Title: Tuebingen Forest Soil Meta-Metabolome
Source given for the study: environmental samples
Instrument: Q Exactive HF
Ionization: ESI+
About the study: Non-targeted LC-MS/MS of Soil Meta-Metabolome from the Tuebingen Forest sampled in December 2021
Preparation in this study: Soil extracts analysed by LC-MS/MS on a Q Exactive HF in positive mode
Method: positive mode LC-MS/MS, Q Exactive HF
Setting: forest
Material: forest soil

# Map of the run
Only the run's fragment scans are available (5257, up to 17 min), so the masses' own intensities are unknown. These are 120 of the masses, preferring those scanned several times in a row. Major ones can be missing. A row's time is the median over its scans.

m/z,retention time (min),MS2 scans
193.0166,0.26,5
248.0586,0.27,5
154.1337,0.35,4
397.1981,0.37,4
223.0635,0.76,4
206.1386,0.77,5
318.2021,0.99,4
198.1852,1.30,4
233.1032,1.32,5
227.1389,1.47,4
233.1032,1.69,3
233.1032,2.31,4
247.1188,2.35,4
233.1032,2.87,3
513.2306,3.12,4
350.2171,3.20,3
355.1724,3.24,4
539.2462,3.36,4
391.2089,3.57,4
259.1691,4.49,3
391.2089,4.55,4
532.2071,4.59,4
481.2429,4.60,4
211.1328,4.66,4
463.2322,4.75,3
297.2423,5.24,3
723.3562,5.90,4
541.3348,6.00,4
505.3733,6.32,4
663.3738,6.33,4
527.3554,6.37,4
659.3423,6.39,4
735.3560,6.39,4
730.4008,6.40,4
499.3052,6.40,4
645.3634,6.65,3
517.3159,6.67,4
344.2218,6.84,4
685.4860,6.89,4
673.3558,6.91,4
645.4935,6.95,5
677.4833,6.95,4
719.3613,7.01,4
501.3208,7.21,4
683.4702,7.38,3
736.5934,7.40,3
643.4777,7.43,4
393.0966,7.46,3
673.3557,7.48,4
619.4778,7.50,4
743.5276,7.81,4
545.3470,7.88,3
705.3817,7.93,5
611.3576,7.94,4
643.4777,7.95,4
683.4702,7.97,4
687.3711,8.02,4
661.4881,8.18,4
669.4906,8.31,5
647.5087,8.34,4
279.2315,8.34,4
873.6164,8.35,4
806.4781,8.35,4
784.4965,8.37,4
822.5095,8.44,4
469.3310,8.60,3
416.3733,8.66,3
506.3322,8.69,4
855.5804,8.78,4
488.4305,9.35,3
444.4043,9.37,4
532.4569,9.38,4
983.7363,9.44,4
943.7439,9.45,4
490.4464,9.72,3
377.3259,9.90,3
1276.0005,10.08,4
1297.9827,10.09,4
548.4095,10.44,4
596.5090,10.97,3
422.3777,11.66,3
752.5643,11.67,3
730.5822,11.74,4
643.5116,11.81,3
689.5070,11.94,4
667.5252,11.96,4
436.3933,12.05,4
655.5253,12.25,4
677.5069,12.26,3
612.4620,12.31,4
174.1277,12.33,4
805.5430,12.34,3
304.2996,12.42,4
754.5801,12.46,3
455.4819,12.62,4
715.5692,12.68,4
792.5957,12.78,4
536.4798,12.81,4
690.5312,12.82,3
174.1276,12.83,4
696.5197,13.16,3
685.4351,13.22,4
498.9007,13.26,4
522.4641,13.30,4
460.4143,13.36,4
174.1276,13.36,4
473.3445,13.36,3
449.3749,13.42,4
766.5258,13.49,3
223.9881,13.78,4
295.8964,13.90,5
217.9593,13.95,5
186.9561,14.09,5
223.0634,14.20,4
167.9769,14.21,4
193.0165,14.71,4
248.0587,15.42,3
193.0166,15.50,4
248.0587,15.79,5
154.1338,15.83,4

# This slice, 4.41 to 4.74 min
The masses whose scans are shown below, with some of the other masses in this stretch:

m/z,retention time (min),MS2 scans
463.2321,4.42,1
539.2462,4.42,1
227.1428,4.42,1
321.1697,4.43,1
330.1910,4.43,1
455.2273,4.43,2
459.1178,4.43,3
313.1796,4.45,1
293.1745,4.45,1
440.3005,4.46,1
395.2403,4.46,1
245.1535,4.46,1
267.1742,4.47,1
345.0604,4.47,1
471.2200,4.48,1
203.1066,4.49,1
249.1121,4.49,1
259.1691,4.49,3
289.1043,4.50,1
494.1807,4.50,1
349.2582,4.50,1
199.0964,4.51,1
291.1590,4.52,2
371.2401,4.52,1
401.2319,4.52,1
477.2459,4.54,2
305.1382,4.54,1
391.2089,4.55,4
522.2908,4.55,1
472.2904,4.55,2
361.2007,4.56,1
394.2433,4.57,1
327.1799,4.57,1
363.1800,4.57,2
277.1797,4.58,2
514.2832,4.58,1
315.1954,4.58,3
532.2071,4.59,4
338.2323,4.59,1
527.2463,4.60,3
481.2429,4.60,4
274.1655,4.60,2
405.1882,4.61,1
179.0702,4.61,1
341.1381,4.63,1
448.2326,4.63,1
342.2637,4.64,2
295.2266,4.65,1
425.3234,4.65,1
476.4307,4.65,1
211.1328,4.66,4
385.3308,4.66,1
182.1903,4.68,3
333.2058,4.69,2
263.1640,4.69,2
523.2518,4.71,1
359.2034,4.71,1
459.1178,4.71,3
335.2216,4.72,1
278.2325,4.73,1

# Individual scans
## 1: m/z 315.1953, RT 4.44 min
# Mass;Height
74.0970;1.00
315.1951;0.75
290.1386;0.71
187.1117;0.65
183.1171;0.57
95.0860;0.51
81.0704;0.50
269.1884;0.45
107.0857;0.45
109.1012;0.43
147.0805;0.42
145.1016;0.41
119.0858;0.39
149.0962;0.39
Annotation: Composition C20H27O3+; not identified further. Confidence 1.00. Likely class: Prenol lipids.

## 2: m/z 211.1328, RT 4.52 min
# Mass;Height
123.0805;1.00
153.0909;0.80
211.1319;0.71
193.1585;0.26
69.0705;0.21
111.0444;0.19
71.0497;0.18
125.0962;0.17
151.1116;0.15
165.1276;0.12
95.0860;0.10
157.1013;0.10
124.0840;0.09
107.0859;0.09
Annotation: Likely formula C12H18O3 ([M+H]+, ion C12H19O3+). Confidence 0.77.

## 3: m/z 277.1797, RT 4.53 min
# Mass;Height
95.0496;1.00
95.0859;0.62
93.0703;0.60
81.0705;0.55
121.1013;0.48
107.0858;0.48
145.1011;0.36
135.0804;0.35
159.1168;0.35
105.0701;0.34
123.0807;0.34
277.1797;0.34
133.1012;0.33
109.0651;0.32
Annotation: Level 3: related to the [M+H]+ ion of 7alpha-Hydroxydehydrocostus lactone, C=C1CCC2(O)C(=C)C(=O)OC2C2C(=C)CCC12, with +C2H6 (+30.0470 Da). Likely C17H24O3, observed as [M+H]+. The scaffold is a hypothesis.

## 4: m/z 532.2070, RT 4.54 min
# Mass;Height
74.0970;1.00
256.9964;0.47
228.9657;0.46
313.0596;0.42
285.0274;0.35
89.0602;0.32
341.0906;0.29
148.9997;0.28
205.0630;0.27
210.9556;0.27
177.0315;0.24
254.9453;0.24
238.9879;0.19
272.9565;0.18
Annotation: Fragments with one fitting formula: 89.0602 C4H9O2+. Often a marker: 89.0602 (polyethylene glycol unit); isomers are possible.

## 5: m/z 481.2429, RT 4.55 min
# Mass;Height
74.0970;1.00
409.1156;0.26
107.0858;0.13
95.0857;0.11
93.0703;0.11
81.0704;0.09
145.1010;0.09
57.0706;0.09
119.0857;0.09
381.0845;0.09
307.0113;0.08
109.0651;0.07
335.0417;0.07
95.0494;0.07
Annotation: Composition C25H37O9+; not identified further. This ion alone may not settle the call. Some main peaks are unassigned, so the spectrum may be mixed.

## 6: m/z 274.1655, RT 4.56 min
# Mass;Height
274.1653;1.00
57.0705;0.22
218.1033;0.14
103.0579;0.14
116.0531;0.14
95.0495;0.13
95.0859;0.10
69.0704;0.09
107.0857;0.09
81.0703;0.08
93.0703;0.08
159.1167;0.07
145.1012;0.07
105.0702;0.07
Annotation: Losses from the precursor: C4H8 to 218.1033. Fragments with one fitting formula: 107.0857 C8H11+, 95.0859 C7H11+, 95.0495 C6H7O+, 93.0703 C7H9+, 81.0703 C6H9+.

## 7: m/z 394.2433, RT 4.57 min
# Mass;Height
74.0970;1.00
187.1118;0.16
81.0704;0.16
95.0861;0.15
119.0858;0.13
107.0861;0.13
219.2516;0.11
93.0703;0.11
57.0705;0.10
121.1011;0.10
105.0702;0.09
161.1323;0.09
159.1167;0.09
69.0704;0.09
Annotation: Ion formula probably C18H36NO8+. Confidence 0.65.

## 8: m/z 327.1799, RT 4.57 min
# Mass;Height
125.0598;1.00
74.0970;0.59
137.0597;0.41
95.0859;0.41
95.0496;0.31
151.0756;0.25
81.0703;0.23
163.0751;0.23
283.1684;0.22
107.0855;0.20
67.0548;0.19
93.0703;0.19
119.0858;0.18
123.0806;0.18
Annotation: Likely formula C17H26O6 ([M+H]+, ion C17H27O6+). Confidence 0.91.

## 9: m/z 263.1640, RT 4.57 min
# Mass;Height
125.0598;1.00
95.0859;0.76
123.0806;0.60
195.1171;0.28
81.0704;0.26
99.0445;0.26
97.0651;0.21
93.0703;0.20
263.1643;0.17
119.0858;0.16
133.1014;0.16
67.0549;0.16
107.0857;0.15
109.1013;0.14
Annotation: Composition C16H23O3+; not identified further. Confidence 1.00.

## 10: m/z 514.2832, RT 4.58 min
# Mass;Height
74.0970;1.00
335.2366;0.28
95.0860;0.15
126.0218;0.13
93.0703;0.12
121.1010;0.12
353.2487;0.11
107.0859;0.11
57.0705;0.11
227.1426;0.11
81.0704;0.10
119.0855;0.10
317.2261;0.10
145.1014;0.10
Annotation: Ion formula probably C26H44NO7S+. Confidence 0.90. Likely class: Steroids and steroid derivatives.

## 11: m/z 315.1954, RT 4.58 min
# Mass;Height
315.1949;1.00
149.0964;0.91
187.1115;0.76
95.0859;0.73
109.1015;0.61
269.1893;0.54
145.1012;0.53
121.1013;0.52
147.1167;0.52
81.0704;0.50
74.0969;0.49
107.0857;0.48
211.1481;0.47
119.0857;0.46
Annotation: [M+H]+ of C20H26O3; a weak lead is CC(C)c1ccc2c(c1)C(=O)CC1C(C)(C(=O)O)CCCC21C or something close to it. Confidence 0.52. Likely class: Prenol lipids.
Possible structures for C20H26O3 [M+H]+ (probability): CC(C)c1ccc2c(c1)C(=O)CC1C(C)(C(=O)O)CCCC21C, p=9%; 12-Oxograndiflorenic acid, C=C1CC23CCC4C(C)(C(=O)O)CCCC4(C)C2=CC(=O)C1C3, p=6%; CC(C)c1ccc2c(c1)C(=O)CC1C(C)(OC=O)CCCC21C, p=6%; other, p=79%

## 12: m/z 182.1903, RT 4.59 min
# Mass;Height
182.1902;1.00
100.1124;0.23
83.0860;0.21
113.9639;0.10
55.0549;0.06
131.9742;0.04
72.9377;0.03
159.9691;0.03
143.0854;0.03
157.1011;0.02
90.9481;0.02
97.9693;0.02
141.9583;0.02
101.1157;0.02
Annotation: Composition C12H24N+; not identified further. A better scan would help confirm this. Confidence 0.97.

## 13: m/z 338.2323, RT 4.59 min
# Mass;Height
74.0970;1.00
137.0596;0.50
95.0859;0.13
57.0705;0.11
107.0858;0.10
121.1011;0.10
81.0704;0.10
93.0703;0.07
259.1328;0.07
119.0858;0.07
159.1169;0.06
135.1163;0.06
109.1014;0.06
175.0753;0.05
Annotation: Composition C19H32NO4+; not identified further. Confidence 1.00.

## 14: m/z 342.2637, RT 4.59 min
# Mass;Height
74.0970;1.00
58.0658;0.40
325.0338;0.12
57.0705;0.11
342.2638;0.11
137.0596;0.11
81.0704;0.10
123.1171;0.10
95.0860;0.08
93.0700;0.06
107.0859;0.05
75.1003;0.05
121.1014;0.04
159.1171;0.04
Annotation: Composition C19H36NO4+; not identified further. Confidence 0.96.

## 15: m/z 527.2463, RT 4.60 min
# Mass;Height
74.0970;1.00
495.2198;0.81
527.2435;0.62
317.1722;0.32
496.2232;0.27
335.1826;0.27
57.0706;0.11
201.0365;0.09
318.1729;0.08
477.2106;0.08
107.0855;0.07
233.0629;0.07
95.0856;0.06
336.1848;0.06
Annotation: Losses from the precursor: CH4O to 495.2198. Fragments with one fitting formula: 107.0855 C8H11+, 95.0856 C7H11+.

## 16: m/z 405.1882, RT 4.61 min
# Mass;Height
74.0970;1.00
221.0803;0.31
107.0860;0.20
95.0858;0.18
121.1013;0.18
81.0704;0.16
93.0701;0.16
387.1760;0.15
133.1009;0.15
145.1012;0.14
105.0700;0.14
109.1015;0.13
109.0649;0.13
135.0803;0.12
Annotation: Fragments: 221.0803 C12H13O4+, 107.0860 C8H11+, 95.0858 C7H11+, 81.0704 C6H9+. Ion formula probably C20H30NaO7+. Confidence 0.58.

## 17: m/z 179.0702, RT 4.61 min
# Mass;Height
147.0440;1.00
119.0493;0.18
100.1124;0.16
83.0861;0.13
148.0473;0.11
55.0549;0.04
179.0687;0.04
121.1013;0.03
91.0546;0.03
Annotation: Composition C10H11O3+; not identified further. Confidence 1.00. Likely class: Cinnamic acids and derivatives.

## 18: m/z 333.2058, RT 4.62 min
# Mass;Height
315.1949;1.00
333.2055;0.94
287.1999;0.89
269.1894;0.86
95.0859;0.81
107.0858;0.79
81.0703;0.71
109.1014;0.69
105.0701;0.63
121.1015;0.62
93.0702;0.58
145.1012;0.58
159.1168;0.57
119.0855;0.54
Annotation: Composition C20H29O4+; not identified further. Confidence 1.00.

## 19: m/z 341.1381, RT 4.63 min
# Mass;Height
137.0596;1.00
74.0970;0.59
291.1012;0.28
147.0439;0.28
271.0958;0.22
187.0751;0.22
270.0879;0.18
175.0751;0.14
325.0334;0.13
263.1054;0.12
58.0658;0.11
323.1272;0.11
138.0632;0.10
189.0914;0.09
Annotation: Assigned product ions: 291.1012 C19H15O3+, 137.0596 C8H9O2+. Composition C20H21O5+; not identified further. Confidence 1.00.

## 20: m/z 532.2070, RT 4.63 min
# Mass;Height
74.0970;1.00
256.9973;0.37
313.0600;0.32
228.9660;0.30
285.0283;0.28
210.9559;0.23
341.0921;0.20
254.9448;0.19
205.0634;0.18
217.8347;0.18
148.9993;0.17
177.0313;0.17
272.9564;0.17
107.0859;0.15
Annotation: Fragments with one fitting formula: 107.0859 C8H11+.

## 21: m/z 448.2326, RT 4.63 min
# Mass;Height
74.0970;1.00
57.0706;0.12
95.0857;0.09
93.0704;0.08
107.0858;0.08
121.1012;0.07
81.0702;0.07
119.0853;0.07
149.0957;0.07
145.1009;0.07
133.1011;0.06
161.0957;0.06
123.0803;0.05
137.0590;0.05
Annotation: Assigned product ions: 119.0853 C9H11+, 107.0858 C8H11+, 95.0857 C7H11+, 93.0704 C7H9+, 81.0702 C6H9+, 57.0706 C4H9+. Ion formula probably C24H34NO7+. Confidence 0.58.

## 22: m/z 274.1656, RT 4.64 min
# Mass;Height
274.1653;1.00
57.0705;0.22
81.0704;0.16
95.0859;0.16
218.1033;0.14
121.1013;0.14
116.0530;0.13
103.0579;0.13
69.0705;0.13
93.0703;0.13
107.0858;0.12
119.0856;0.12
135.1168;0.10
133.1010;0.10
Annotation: Losses from the precursor: C4H8 to 218.1033. Fragments with one fitting formula: 107.0858 C8H11+, 95.0859 C7H11+, 93.0703 C7H9+, 81.0704 C6H9+.

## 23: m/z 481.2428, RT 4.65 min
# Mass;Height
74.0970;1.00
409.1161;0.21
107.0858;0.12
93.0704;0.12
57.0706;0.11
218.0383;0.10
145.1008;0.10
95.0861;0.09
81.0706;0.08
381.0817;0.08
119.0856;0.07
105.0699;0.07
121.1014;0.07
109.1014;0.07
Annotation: Composition C25H37O9+; not identified further. This ion alone may not settle the call. Some main peaks are unassigned, so the spectrum may be mixed.

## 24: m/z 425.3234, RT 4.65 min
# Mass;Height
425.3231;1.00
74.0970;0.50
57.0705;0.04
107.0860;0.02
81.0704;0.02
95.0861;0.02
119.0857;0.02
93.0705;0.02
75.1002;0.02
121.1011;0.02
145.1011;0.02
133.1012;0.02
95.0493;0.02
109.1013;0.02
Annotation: Fragments with one fitting formula: 74.0970 C4H12N+.

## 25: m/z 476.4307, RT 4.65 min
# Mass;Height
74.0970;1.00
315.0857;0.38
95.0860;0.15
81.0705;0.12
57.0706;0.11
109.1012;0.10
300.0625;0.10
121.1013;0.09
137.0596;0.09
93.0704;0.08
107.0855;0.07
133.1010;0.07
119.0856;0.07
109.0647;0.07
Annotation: Fragments with one fitting formula: 119.0856 C9H11+, 109.1012 C8H13+, 107.0855 C8H11+, 95.0860 C7H11+, 74.0970 C4H12N+.

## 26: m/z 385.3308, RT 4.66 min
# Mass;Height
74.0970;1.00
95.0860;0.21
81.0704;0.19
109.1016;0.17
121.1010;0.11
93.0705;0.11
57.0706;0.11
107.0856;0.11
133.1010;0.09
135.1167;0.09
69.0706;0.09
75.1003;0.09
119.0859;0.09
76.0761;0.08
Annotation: Ion formula probably C23H45O4+. The call may need more than this one scan. Confidence 0.65.

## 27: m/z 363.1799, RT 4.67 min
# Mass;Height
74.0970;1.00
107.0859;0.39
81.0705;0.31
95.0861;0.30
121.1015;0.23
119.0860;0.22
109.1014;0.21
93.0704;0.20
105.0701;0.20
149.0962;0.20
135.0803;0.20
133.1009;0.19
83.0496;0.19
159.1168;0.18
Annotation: Assigned product ions: 107.0859 C8H11+, 81.0705 C6H9+. Composition C20H27O6+; not identified further. Confidence 1.00.

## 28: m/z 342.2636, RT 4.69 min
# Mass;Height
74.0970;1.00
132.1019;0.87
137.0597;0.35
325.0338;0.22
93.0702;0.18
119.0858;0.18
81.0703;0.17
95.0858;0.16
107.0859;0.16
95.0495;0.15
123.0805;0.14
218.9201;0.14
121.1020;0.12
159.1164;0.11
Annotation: Fragments: 137.0597 C8H9O2+, 119.0858 C9H11+, 93.0702 C7H9+. Ion formula probably C19H36NO4+. Confidence 0.79.

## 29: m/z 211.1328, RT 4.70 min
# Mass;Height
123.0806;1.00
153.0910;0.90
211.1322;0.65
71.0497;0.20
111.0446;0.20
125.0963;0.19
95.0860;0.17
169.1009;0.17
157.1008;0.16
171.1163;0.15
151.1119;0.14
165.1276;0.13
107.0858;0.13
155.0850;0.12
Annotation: Fragments: 153.0910 C9H13O2+, 123.0806 C8H11O+. Composition C12H19O3+; not identified further. Confidence 1.00.

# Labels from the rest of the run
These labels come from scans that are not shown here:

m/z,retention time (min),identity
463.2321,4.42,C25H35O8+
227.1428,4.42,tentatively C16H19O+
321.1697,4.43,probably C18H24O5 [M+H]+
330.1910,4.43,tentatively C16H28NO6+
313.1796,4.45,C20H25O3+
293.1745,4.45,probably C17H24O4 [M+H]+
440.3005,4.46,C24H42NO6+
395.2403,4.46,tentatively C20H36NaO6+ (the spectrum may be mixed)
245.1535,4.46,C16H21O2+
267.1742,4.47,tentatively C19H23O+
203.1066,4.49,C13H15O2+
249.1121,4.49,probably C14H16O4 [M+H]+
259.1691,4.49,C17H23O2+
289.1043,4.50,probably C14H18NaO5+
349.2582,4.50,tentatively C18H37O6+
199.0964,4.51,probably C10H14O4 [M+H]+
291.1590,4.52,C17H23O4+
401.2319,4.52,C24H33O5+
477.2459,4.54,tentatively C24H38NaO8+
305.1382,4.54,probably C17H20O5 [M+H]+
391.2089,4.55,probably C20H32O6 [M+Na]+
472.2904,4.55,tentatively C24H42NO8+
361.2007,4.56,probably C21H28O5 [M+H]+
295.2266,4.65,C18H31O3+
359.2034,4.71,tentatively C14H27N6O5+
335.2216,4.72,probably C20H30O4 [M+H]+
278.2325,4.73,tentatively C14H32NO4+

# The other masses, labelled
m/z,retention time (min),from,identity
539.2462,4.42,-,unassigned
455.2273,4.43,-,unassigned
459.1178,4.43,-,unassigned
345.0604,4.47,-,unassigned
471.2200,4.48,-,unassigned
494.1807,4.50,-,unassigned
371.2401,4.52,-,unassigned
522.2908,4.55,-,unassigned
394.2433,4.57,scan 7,tentatively C18H36NO8+
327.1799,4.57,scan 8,probably C17H26O6 [M+H]+
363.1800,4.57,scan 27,C20H27O6+
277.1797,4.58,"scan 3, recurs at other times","probably C17H24O3 [M+H]+ (perhaps background, or a peak's tail)"
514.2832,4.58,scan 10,tentatively C26H44NO7S+
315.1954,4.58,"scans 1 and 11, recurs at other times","tentatively CC(C)c1ccc2c(c1)C(=O)CC1C(C)(C(=O)O)CCCC21C or an isomer, C20H26O3 [M+H]+ (perhaps background, or a peak's tail)"
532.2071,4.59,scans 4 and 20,unassigned
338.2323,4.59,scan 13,C19H32NO4+
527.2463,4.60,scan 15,unassigned
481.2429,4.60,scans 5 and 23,probably C25H37O9+ (the spectrum may be mixed)
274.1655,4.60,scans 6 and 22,unassigned
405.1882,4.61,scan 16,tentatively C20H30NaO7+
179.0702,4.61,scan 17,C10H11O3+
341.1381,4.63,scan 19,C20H21O5+
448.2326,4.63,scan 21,tentatively C24H34NO7+
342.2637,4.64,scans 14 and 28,C19H36NO4+
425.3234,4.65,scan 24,unassigned
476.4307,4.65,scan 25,unassigned
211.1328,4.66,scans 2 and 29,probably C12H18O3 [M+H]+
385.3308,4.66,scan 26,tentatively C23H45O4+
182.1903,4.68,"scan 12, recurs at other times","probably C12H24N+ (perhaps background, or a peak's tail)"
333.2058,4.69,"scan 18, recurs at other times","C20H29O4+ (perhaps background, or a peak's tail)"
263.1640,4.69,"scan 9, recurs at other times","C16H23O3+ (perhaps background, or a peak's tail)"
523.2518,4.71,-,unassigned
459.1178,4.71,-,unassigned